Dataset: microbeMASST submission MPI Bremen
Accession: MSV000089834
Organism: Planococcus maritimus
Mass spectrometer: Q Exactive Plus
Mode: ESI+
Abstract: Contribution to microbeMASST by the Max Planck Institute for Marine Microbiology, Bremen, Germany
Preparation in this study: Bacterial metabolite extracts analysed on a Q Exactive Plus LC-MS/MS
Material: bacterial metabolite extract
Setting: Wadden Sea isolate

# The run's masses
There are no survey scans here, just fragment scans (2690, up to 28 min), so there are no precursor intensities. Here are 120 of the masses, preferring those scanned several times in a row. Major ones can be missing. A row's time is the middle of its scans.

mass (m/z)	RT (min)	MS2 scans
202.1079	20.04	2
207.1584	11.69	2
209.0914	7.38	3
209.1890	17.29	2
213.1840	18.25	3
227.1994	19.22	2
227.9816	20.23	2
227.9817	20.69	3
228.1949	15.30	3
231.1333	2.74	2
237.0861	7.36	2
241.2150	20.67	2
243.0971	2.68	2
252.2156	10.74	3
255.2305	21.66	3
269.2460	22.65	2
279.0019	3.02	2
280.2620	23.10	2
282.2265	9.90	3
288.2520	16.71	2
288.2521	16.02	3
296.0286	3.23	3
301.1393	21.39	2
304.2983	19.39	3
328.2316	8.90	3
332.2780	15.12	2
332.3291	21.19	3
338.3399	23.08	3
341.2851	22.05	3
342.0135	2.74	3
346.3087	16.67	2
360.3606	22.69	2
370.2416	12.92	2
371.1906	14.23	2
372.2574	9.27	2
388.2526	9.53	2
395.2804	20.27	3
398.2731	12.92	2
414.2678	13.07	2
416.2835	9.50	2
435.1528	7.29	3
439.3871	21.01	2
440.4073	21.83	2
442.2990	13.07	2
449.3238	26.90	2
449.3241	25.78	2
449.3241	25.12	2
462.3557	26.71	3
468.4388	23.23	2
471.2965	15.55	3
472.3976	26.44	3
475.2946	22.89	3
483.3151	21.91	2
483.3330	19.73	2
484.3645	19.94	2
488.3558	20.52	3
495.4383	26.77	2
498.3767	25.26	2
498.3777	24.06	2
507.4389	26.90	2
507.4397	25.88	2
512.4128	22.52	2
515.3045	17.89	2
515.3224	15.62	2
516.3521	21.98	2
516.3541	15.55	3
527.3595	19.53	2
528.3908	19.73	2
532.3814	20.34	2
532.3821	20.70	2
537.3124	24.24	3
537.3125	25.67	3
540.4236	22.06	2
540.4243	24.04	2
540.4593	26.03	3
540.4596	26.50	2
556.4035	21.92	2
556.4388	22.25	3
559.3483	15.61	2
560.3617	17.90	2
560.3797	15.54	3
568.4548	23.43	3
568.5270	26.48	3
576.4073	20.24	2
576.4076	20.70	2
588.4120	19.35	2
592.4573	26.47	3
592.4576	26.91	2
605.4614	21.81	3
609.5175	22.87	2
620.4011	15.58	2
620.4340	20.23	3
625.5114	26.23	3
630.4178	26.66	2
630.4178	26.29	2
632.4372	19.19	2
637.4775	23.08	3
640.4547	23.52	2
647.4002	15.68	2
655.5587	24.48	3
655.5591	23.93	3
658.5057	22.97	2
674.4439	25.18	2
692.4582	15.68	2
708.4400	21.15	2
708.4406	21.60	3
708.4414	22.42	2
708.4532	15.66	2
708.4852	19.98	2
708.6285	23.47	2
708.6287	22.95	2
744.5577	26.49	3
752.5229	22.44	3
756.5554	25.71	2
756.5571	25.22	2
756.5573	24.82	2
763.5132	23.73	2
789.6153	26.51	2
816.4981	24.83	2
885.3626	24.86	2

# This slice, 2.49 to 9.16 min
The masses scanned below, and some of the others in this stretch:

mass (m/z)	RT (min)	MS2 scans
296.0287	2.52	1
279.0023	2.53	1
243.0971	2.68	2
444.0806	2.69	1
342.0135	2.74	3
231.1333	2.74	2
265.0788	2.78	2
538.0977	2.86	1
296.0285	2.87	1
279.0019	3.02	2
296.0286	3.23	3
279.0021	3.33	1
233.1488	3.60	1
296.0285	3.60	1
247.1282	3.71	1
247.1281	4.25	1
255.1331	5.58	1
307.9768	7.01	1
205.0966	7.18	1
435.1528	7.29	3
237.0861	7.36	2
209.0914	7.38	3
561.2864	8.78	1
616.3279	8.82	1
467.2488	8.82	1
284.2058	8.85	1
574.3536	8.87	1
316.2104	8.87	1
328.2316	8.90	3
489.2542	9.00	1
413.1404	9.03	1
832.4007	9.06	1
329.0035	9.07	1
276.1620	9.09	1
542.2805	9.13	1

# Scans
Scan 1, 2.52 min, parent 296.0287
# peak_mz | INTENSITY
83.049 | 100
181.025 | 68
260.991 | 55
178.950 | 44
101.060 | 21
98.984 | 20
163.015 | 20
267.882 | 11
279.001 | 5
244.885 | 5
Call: C5H16NO9P2+; most likely C5H12O9P2 as [M+NH4]+. No structure assigned. Estimated probability 0.99.
Annotated peaks: 83.049 = C5H7O+; 98.984 = H4O4P+; 101.060 = C5H9O2+; 178.950 = H5O7P2+; 260.991 = C5H11O8P2+ (loss of H2O + NH3)
Possible structures for C5H12O9P2 [M+NH4]+ (probability): 3-Methyl-1,2,3,4-tetrahydroxybutane-1,3-cyclic bisphosphate, CC1(CO)OP(=O)(O)OP(=O)(O)OCC1O 42%; O=P(O)(O)OP(=O)(O)OCC1OCCC1O 23%; other 35%

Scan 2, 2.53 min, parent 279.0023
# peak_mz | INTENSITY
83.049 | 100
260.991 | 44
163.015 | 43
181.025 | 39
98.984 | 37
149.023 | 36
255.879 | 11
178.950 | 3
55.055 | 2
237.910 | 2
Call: Comes out with scan 1, and together they fit one molecule, C5H12O9P2, as [M+NH4]+ there and [M+H]+ here. [M+H]+ of C5H12O9P2; probably 3-Methyl-1,2,3,4-tetrahydroxybutane-1,3-cyclic bisphosphate, CC1(CO)OP(=O)(O)OP(=O)(O)OCC1O or a near isomer. Estimated probability 0.78.
Annotated peaks: 83.049 = C5H7O+; 98.984 = H4O4P+; 181.025 = C5H10O5P+ (loss of H3PO4); 260.991 = C5H11O8P2+ (loss of H2O)
Possible structures for C5H12O9P2 [M+H]+ (probability): 3-Methyl-1,2,3,4-tetrahydroxybutane-1,3-cyclic bisphosphate, CC1(CO)OP(=O)(O)OP(=O)(O)OCC1O 47%; O=P(O)(O)OP(=O)(O)OCC1OCCC1O 7%; other 46%

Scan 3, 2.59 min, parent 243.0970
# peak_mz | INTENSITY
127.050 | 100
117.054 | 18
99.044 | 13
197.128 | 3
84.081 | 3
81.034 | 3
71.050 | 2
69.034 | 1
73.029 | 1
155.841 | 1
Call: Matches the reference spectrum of Thymidine. Formula C10H14N2O5, ion [M+H]+, structure Cc1cn(C2CC(O)C(CO)O2)c(=O)nc1O. Belongs to Pyrimidine nucleosides.
Annotated peaks: 69.034 = C4H5O+; 71.050 = C4H7O+; 73.029 = C3H5O2+; 81.034 = C5H5O+; 99.044 = C5H7O2+; 117.054 = C5H9O3+ (piece *C1CC(O)C(CO)O1); 127.050 = C5H7N2O2+ (piece *n1cc(C)c(O)nc1=O)

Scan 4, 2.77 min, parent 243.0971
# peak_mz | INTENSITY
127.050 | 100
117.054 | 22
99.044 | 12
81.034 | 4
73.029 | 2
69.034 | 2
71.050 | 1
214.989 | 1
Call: C10H14N2O5, seen as [M+H]+. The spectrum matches Thymidine, Cc1cn(C2CC(O)C(CO)O2)c(=O)nc1O (MSI level 2). Class: Nucleosides, nucleotides, and analogues > Pyrimidine nucleosides.
Annotated peaks: 69.034 = C4H5O+; 71.050 = C4H7O+; 73.029 = C3H5O2+; 81.034 = C5H5O+; 99.044 = C5H7O2+; 117.054 = C5H9O3+ (piece *C1CC(O)C(CO)O1); 127.050 = C5H7N2O2+ (piece *n1cc(C)c(O)nc1=O)

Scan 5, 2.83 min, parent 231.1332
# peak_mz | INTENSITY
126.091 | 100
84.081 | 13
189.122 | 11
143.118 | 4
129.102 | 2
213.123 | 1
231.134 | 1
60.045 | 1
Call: Likely N,N'-Diacetyl-lysine, CC(=O)NCCCCC(NC(C)=O)C(=O)O (C10H18N2O4, [M+H]+). Estimated probability 0.77. Class: Carboxylic acids and derivatives.
Annotated peaks: 84.081 = C5H10N+; 126.091 = C7H12NO+; 189.122 = C8H17N2O3+ (loss of C2H2O); 231.134 = C10H19N2O4+ (precursor)
Possible structures for C10H18N2O4 [M+H]+ (probability): N,N'-Diacetyl-lysine, CC(=O)NCCCCC(NC(C)=O)C(=O)O 77%; other 23%

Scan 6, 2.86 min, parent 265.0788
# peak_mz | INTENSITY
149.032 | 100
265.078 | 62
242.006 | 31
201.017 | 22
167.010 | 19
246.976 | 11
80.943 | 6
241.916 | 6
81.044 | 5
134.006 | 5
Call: [M+Na]+ of C10H14N2O5; best candidate, uncertain: Thymidine, Cc1cn(C2CC(O)C(CO)O2)c(=O)[nH]c1=O. Estimated probability 0.53.
Annotated peaks: 81.044 = C4H5N2+; 134.006 = CH5NNaO5+; 149.032 = C5H6N2NaO2+; 265.078 = C10H14N2NaO5+ (precursor)
Possible structures for C10H14N2O5 [M+Na]+ (probability): Thymidine, Cc1cn(C2CC(O)C(CO)O2)c(=O)[nH]c1=O 53%; 5-Methyl-3-deoxyuridine, Cc1cn(C2OC(CO)CC2O)c(=O)[nH]c1=O 3%; other 44%

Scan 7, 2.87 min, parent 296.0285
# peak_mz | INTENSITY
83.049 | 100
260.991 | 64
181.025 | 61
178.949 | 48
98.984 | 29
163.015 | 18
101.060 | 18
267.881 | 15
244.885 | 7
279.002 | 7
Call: C5H16NO9P2+; most likely C5H12O9P2 as [M+NH4]+. No structure assigned. Estimated probability 0.99.
Annotated peaks: 83.049 = C5H7O+; 98.984 = H4O4P+; 101.060 = C5H9O2+; 178.949 = H5O7P2+; 260.991 = C5H11O8P2+ (loss of H2O + NH3); 279.002 = C5H13O9P2+ (loss of NH3)
Possible structures for C5H12O9P2 [M+NH4]+ (probability): 3-Methyl-1,2,3,4-tetrahydroxybutane-1,3-cyclic bisphosphate, CC1(CO)OP(=O)(O)OP(=O)(O)OCC1O 42%; O=P(O)(O)OP(=O)(O)OCC1OCCC1O 23%; other 35%

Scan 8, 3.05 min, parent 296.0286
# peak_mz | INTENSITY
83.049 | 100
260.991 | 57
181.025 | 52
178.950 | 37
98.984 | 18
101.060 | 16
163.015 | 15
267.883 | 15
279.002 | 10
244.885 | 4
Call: C5H16NO9P2+; most likely C5H12O9P2 as [M+NH4]+. No structure assigned. Estimated probability 0.99.
Annotated peaks: 83.049 = C5H7O+; 98.984 = H4O4P+; 101.060 = C5H9O2+; 178.950 = H5O7P2+; 260.991 = C5H11O8P2+ (loss of H2O + NH3); 279.002 = C5H13O9P2+ (loss of NH3)
Possible structures for C5H12O9P2 [M+NH4]+ (probability): 3-Methyl-1,2,3,4-tetrahydroxybutane-1,3-cyclic bisphosphate, CC1(CO)OP(=O)(O)OP(=O)(O)OCC1O 42%; O=P(O)(O)OP(=O)(O)OCC1OCCC1O 23%; other 35%

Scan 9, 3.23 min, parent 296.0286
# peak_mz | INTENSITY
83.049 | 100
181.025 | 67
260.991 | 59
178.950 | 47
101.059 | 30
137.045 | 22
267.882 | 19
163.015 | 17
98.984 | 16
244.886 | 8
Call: C5H16NO9P2+; most likely C5H12O9P2 as [M+NH4]+. No structure assigned. Estimated probability 0.98.
Annotated peaks: 83.049 = C5H7O+; 98.984 = H4O4P+; 101.059 = C5H9O2+; 178.950 = H5O7P2+
Possible structures for C5H12O9P2 [M+NH4]+ (probability): 3-Methyl-1,2,3,4-tetrahydroxybutane-1,3-cyclic bisphosphate, CC1(CO)OP(=O)(O)OP(=O)(O)OCC1O 42%; O=P(O)(O)OP(=O)(O)OCC1OCCC1O 23%; other 35%

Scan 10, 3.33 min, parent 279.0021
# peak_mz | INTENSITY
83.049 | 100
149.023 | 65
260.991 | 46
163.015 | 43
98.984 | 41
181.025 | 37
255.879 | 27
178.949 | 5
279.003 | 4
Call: [M+H]+ of C5H12O9P2; probably 3-Methyl-1,2,3,4-tetrahydroxybutane-1,3-cyclic bisphosphate, CC1(CO)OP(=O)(O)OP(=O)(O)OCC1O or a near isomer. Estimated probability 0.78.
Annotated peaks: 83.049 = C5H7O+; 98.984 = H4O4P+; 181.025 = C5H10O5P+ (loss of H3PO4); 260.991 = C5H11O8P2+ (loss of H2O); 279.003 = C5H13O9P2+ (precursor)
Possible structures for C5H12O9P2 [M+H]+ (probability): 3-Methyl-1,2,3,4-tetrahydroxybutane-1,3-cyclic bisphosphate, CC1(CO)OP(=O)(O)OP(=O)(O)OCC1O 47%; O=P(O)(O)OP(=O)(O)OCC1OCCC1O 7%; other 46%

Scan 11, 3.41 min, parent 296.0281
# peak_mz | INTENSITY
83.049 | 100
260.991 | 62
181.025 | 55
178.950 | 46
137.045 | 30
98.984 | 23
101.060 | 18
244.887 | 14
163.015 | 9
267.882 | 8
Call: C5H16NO9P2+; most likely C5H12O9P2 as [M+NH4]+. No structure assigned. Estimated probability 0.96.
Annotated peaks: 83.049 = C5H7O+; 98.984 = H4O4P+; 101.060 = C5H9O2+; 137.045 = C4H9O5+; 178.950 = H5O7P2+; 260.991 = C5H11O8P2+ (loss of H2O + NH3)
Possible structures for C5H12O9P2 [M+NH4]+ (probability): 3-Methyl-1,2,3,4-tetrahydroxybutane-1,3-cyclic bisphosphate, CC1(CO)OP(=O)(O)OP(=O)(O)OCC1O 41%; O=P(O)(O)OP(=O)(O)OCC1OCCC1O 23%; other 36%

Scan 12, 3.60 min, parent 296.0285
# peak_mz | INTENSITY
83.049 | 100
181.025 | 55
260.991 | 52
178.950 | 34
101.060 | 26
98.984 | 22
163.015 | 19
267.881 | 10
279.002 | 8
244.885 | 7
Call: C5H16NO9P2+; most likely C5H12O9P2 as [M+NH4]+. No structure assigned. Estimated probability 0.99.
Annotated peaks: 83.049 = C5H7O+; 98.984 = H4O4P+; 101.060 = C5H9O2+; 178.950 = H5O7P2+; 260.991 = C5H11O8P2+ (loss of H2O + NH3); 279.002 = C5H13O9P2+ (loss of NH3)
Possible structures for C5H12O9P2 [M+NH4]+ (probability): 3-Methyl-1,2,3,4-tetrahydroxybutane-1,3-cyclic bisphosphate, CC1(CO)OP(=O)(O)OP(=O)(O)OCC1O 42%; O=P(O)(O)OP(=O)(O)OCC1OCCC1O 23%; other 35%

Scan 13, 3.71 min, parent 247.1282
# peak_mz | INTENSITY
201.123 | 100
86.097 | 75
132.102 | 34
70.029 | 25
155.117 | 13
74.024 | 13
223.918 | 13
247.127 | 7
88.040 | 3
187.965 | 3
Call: C10H19N2O5+; most likely C10H18N2O5 as [M+H]+. No structure assigned. Estimated probability 0.99.
Annotated peaks: 70.029 = C3H4NO+; 74.024 = C2H4NO2+; 86.097 = C5H12N+; 132.102 = C6H14NO2+; 155.117 = C8H15N2O+ (loss of C2H4O4); 201.123 = C9H17N2O3+ (loss of CH2O2); 247.127 = C10H19N2O5+ (precursor)
Possible structures for C10H18N2O5 [M+H]+ (probability): beta-Aspartylleucine, CC(C)CC(NC(=O)CC(N)C(=O)O)C(=O)O 25%; Asp-Ile, CCC(C)C(NC(=O)C(N)CC(=O)O)C(=O)O 3%; other 72%

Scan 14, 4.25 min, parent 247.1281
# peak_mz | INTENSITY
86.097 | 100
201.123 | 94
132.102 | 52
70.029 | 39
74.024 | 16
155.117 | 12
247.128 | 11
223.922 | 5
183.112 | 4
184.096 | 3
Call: C10H19N2O5+; most likely C10H18N2O5 as [M+H]+. No structure assigned. Estimated probability 0.99.
Annotated peaks: 70.029 = C3H4NO+; 74.024 = C2H4NO2+; 86.097 = C5H12N+; 132.102 = C6H14NO2+; 155.117 = C8H15N2O+ (loss of C2H4O4); 201.123 = C9H17N2O3+ (loss of CH2O2); 247.128 = C10H19N2O5+ (precursor)
Possible structures for C10H18N2O5 [M+H]+ (probability): beta-Aspartylleucine, CC(C)CC(NC(=O)CC(N)C(=O)O)C(=O)O 25%; Asp-Ile, CCC(C)C(NC(=O)C(N)CC(=O)O)C(=O)O 3%; other 72%

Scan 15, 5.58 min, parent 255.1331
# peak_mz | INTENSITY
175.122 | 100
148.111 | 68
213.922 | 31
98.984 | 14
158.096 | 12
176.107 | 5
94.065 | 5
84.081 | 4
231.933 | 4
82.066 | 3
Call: [M+H]+ of C12H18N2O4; best candidate, uncertain: pyrraline, NC(CCCCn1c(C=O)ccc1CO)C(=O)O. Estimated probability 0.68. Class: Carboxylic acids and derivatives.
Annotated peaks: 84.081 = C5H10N+; 94.065 = C6H8N+; 148.111 = C10H14N+; 158.096 = C11H12N+; 175.122 = C11H15N2+ (loss of CH4O4); 176.107 = C11H14NO+ (loss of CH5NO3)
Possible structures for C12H18N2O4 [M+H]+ (probability): pyrraline, NC(CCCCn1c(C=O)ccc1CO)C(=O)O 68%; NC(CCCCc1cc(CO)[nH]c1C=O)C(=O)O 4%; other 28%

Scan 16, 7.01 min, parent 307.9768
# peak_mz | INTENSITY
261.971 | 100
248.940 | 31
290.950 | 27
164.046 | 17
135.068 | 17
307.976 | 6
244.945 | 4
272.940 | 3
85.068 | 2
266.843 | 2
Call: Reads as metal adduct ion. Estimated probability 0.51.

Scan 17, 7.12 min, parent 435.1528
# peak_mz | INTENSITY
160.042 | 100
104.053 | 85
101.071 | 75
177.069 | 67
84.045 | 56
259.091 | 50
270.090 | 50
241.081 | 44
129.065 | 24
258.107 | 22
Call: C16H27N4O8S+; most likely C16H26N4O8S as [M+H]+. No structure assigned. Estimated probability 0.98.
Annotated peaks: 84.045 = C4H6NO+; 101.071 = C4H9N2O+; 104.053 = C4H10NS+; 129.065 = C5H9N2O2+; 160.042 = C6H10NO2S+; 177.069 = C6H13N2O2S+; 241.081 = C10H13N2O5+; 258.107 = C10H16N3O5+; 259.091 = C10H15N2O6+; 270.090 = C11H16N3O3S+
Possible structures for C16H26N4O8S [M+H]+ (probability): CSCCC(NC=O)C(=O)NC(CCC(N)=O)C(=O)NC(CCC(=O)O)C(=O)O (in silico) 15%; other 85%

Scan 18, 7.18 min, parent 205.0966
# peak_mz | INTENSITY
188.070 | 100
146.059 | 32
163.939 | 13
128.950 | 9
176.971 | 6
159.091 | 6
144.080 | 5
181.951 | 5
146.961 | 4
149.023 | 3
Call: Putatively Tryptophan (C11H12N2O2, [M+H]+): NC(Cc1c[nH]c2ccccc12)C(=O)O The isomer O=C(O)CNCc1c[nH]c2ccccc12 fits about as well. (Organoheterocyclic compounds / Indoles and derivatives).
Annotated peaks: 144.080 = C10H10N+ (loss of CH3NO2); 146.059 = C9H8NO+ (loss of C2H5NO); 159.091 = C10H11N2+ (loss of CH2O2); 188.070 = C11H10NO2+ (loss of NH3)

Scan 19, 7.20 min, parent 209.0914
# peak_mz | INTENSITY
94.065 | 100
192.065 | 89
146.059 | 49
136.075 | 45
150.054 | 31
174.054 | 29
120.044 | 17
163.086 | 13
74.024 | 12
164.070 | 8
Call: Kynurenine, C10H12N2O3, [M+H]+, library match (level 2). SMILES Nc1ccccc1C(=O)CC(N)C(=O)O. (Organic oxygen compounds / Organooxygen compounds).
Annotated peaks: 74.024 = C2H4NO2+; 94.065 = C6H8N+ (piece *c1ccccc1N); 120.044 = C7H6NO+ (piece *C(=O)c1ccccc1N); 136.075 = C8H10NO+ (piece *CC(=O)c1ccccc1N); 146.059 = C9H8NO+ (loss of CH5NO2); 150.054 = C8H8NO2+ (loss of C2H5NO); 163.086 = C9H11N2O+ (loss of CH2O2); 164.070 = C9H10NO2+ (loss of CH3NO); 174.054 = C10H8NO2+ (loss of H2O + NH3); 192.065 = C10H10NO3+ (loss of NH3)

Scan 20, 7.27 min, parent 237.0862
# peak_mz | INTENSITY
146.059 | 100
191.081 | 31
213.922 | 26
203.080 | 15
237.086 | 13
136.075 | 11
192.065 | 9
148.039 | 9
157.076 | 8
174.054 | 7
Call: C11H13N2O4+; most likely C11H12N2O4 as [M+H]+. No structure assigned. Estimated probability 0.92.
Annotated peaks: 136.075 = C8H10NO+; 146.059 = C9H8NO+ (loss of C2H5NO3); 148.039 = C8H6NO2+ (loss of C3H7NO2); 157.076 = C10H9N2+ (loss of CH4O4); 174.054 = C10H8NO2+ (loss of CH5NO2); 191.081 = C10H11N2O2+ (loss of CH2O2); 192.065 = C10H10NO3+ (loss of CH3NO); 237.086 = C11H13N2O4+ (precursor)
Possible structures for C11H12N2O4 [M+H]+ (probability): O=C(O)C1CC2(OO)c3ccccc3NC2N1 21%; NC(CC12OOC1Nc1ccccc12)C(=O)O 11%; Formylkynurenine, NC(CC(=O)c1ccccc1NC=O)C(=O)O 8%; O=C(O)C1CC2c3ccccc3N(O)C2(O)N1 7%; 2-amino-3-[(3S)-3-hydroperoxyindol-3-yl]propanoic acid, NC(CC1(OO)C=Nc2ccccc21)C(=O)O 6%; other 47%

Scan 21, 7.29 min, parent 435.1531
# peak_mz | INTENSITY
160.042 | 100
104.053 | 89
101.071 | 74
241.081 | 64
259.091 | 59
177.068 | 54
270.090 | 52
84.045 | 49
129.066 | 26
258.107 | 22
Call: C16H27N4O8S+; most likely C16H26N4O8S as [M+H]+. No structure assigned. Estimated probability 0.98.
Annotated peaks: 84.045 = C4H6NO+; 101.071 = C4H9N2O+; 104.053 = C4H10NS+; 129.066 = C5H9N2O2+; 160.042 = C6H10NO2S+; 177.068 = C6H13N2O2S+; 241.081 = C10H13N2O5+; 259.091 = C10H15N2O6+; 270.090 = C11H16N3O3S+
Possible structures for C16H26N4O8S [M+H]+ (probability): CSCCC(NC=O)C(=O)NC(CCC(N)=O)C(=O)NC(CCC(=O)O)C(=O)O (in silico) 15%; other 85%

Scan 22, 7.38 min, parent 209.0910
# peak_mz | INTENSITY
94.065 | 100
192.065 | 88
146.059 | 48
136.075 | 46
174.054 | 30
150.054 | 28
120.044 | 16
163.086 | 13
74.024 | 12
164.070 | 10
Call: Kynurenine, C10H12N2O3, [M+H]+, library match (level 2). SMILES Nc1ccccc1C(=O)CC(N)C(=O)O. Belongs to Organic oxygen compounds > Organooxygen compounds.
Annotated peaks: 74.024 = C2H4NO2+; 94.065 = C6H8N+ (piece *c1ccccc1N); 120.044 = C7H6NO+ (piece *C(=O)c1ccccc1N); 136.075 = C8H10NO+ (piece *CC(=O)c1ccccc1N); 146.059 = C9H8NO+ (loss of CH5NO2); 150.054 = C8H8NO2+ (loss of C2H5NO); 163.086 = C9H11N2O+ (loss of CH2O2); 164.070 = C9H10NO2+ (loss of CH3NO); 174.054 = C10H8NO2+ (loss of H2O + NH3); 192.065 = C10H10NO3+ (loss of NH3)

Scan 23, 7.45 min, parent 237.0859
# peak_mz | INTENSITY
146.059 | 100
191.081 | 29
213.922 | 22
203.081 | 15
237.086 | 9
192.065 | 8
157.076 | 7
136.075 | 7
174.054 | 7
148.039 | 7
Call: C11H13N2O4+; most likely C11H12N2O4 as [M+H]+. No structure assigned. Estimated probability 0.93.
Annotated peaks: 136.075 = C8H10NO+; 146.059 = C9H8NO+ (loss of C2H5NO3); 148.039 = C8H6NO2+ (loss of C3H7NO2); 157.076 = C10H9N2+ (loss of CH4O4); 174.054 = C10H8NO2+ (loss of CH5NO2); 191.081 = C10H11N2O2+ (loss of CH2O2); 192.065 = C10H10NO3+ (loss of CH3NO); 237.086 = C11H13N2O4+ (precursor)
Possible structures for C11H12N2O4 [M+H]+ (probability): Formylkynurenine, NC(CC(=O)c1ccccc1NC=O)C(=O)O 35%; 3-(3-hydroxy-2-oxo-2,3-dihydro-1H-indol-3-yl)-alanine, NC(CC1(O)C(=O)Nc2ccccc21)C(=O)O 11%; O=C(O)C1CC2(O)c3ccccc3NC2(O)N1 7%; 4-(2-aminophenyl)-2-formamido-4-oxobutanoic acid, Nc1ccccc1C(=O)CC(NC=O)C(=O)O 6%; 2-amino-3-(3,4-dihydroxyindol-3-yl)propanoic acid, NC(CC1(O)C=Nc2cccc(O)c21)C(=O)O 6%; other 35%

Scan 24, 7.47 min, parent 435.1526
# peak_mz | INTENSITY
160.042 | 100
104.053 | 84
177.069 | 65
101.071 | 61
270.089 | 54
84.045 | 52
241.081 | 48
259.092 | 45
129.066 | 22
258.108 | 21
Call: C16H27N4O8S+; most likely C16H26N4O8S as [M+H]+. No structure assigned. Estimated probability 0.98.
Annotated peaks: 84.045 = C4H6NO+; 101.071 = C4H9N2O+; 104.053 = C4H10NS+; 129.066 = C5H9N2O2+; 160.042 = C6H10NO2S+; 241.081 = C10H13N2O5+; 258.108 = C10H16N3O5+; 259.092 = C10H15N2O6+
Possible structures for C16H26N4O8S [M+H]+ (probability): CSCCC(NC=O)C(=O)NC(CCC(N)=O)C(=O)NC(CCC(=O)O)C(=O)O (in silico) 15%; other 85%

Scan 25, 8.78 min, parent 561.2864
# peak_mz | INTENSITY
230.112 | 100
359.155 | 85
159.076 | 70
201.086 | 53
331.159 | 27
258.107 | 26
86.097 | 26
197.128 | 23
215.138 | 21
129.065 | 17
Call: By mass alone: 159.076 C6H11N2O3+, 129.065 C5H9N2O2+, 86.097 C5H12N+.

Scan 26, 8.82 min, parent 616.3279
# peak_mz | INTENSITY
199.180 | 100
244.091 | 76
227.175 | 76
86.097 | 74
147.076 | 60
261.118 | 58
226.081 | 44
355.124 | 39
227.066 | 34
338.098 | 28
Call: By mass alone: 147.076 C5H11N2O3+, 86.097 C5H12N+.

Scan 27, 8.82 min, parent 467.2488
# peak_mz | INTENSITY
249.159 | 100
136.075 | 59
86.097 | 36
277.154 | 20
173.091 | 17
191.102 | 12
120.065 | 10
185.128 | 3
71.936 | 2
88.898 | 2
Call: Tentative composition C22H35N4O7+. Estimated probability 0.63.
Annotated peaks: 86.097 = C5H12N+; 120.065 = C4H10NO3+; 136.075 = C8H10NO+; 173.091 = C7H13N2O3+; 191.102 = C7H15N2O4+; 249.159 = C14H21N2O2+; 277.154 = C15H21N2O3+

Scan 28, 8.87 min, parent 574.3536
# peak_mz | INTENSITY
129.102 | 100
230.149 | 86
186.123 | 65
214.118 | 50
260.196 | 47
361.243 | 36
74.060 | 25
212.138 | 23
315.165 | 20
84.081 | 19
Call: Tentative composition C25H48N7O8+. Estimated probability 0.59.
Annotated peaks: 74.060 = C3H8NO+; 84.081 = C5H10N+; 129.102 = C6H13N2O+; 186.123 = C8H16N3O2+; 212.138 = C10H18N3O2+; 214.118 = C9H16N3O3+; 230.149 = C10H20N3O3+; 260.196 = C12H26N3O3+

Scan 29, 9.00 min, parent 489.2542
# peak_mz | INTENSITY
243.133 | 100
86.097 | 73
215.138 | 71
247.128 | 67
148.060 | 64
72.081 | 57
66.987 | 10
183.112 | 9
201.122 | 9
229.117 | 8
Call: Ion formula C21H37N4O9+; adduct and structure open. Estimated probability 1.00. Class: Polypeptides.
Annotated peaks: 72.081 = C4H10N+; 86.097 = C5H12N+; 148.060 = C5H10NO4+; 183.112 = C9H15N2O2+; 201.122 = C9H17N2O3+; 215.138 = C10H19N2O3+; 229.117 = C10H17N2O4+; 243.133 = C11H19N2O4+; 247.128 = C10H19N2O5+

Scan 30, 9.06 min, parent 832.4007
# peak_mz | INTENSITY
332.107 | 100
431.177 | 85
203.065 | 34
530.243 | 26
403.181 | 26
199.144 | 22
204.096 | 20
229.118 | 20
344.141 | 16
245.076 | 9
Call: Unassigned.

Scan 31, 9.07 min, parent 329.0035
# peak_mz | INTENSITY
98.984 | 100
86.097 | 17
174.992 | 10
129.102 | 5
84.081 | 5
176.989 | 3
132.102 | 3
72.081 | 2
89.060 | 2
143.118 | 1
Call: By mass alone: 86.097 C5H12N+.

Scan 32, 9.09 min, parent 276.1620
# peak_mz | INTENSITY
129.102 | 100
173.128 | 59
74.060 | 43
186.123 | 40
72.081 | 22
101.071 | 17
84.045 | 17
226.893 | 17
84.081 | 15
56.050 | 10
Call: By mass alone: 84.081 C5H10N+, 84.045 C4H6NO+, 74.060 C3H8NO+, 72.081 C4H10N+, 56.050 C3H6N+.

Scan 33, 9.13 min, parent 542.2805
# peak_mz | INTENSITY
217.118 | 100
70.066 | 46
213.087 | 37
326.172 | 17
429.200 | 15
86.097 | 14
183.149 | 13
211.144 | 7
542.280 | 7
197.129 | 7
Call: C24H40N5O9+; most likely C24H39N5O9 as [M+H]+. No structure assigned. Estimated probability 0.95.
Annotated peaks: 70.066 = C4H8N+; 86.097 = C5H12N+; 183.149 = C10H19N2O+; 197.129 = C10H17N2O2+; 211.144 = C11H19N2O2+; 213.087 = C9H13N2O4+; 217.118 = C9H17N2O4+; 326.172 = C17H26O6+•; 542.280 = C24H40N5O9+ (precursor)

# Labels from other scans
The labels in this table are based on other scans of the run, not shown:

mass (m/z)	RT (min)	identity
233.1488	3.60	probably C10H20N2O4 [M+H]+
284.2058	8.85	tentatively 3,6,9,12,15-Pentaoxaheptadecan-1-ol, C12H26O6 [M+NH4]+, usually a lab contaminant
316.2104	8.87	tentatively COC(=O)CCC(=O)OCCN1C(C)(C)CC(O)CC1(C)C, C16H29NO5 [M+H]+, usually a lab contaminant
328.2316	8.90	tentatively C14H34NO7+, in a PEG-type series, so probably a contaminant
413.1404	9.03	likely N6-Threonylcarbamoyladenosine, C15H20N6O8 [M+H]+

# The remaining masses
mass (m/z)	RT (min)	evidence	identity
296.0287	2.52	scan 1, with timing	probably [M+NH4]+ of the molecule that gives 279.0023 (C5H12O9P2)
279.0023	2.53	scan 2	likely 3-Methyl-1,2,3,4-tetrahydroxybutane-1,3-cyclic bisphosphate or an isomer, C5H12O9P2 [M+H]+
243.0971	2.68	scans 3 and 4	putatively Thymidine, C10H14N2O5 [M+H]+
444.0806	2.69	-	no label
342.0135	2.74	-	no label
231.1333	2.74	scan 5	likely N,N'-Diacetyl-lysine, C10H18N2O4 [M+H]+
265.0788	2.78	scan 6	tentatively Thymidine, C10H14N2O5 [M+Na]+
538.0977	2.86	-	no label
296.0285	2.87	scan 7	probably C5H12O9P2 [M+NH4]+
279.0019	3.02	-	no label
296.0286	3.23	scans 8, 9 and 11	probably C5H12O9P2 [M+NH4]+
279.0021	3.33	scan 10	likely 3-Methyl-1,2,3,4-tetrahydroxybutane-1,3-cyclic bisphosphate or an isomer, C5H12O9P2 [M+H]+
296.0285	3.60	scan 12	probably C5H12O9P2 [M+NH4]+
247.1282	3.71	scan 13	probably C10H18N2O5 [M+H]+
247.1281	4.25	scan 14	probably C10H18N2O5 [M+H]+
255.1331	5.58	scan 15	tentatively pyrraline, C12H18N2O4 [M+H]+
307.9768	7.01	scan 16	probably a metal adduct ion
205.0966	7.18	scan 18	putatively Tryptophan or an isomer, C11H12N2O2 [M+H]+
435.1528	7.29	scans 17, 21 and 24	probably C16H26N4O8S [M+H]+
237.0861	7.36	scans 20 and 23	probably C11H12N2O4 [M+H]+
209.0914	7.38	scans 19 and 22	putatively Kynurenine, C10H12N2O3 [M+H]+
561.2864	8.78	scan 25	no label
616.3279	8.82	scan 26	no label
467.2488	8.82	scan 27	tentatively C22H35N4O7+
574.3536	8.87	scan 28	tentatively C25H48N7O8+
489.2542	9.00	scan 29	C21H37N4O9+
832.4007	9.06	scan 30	no label
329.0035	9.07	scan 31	no label
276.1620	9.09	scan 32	no label
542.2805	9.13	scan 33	probably C24H39N5O9 [M+H]+

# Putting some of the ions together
- At 2.53 min, 2 masses probably come from one molecule, likely 3-Methyl-1,2,3,4-tetrahydroxybutane-1,3-cyclic bisphosphate or an isomer (C5H12O9P2): 279.0023 [M+H]+ and 296.0287 [M+NH4]+.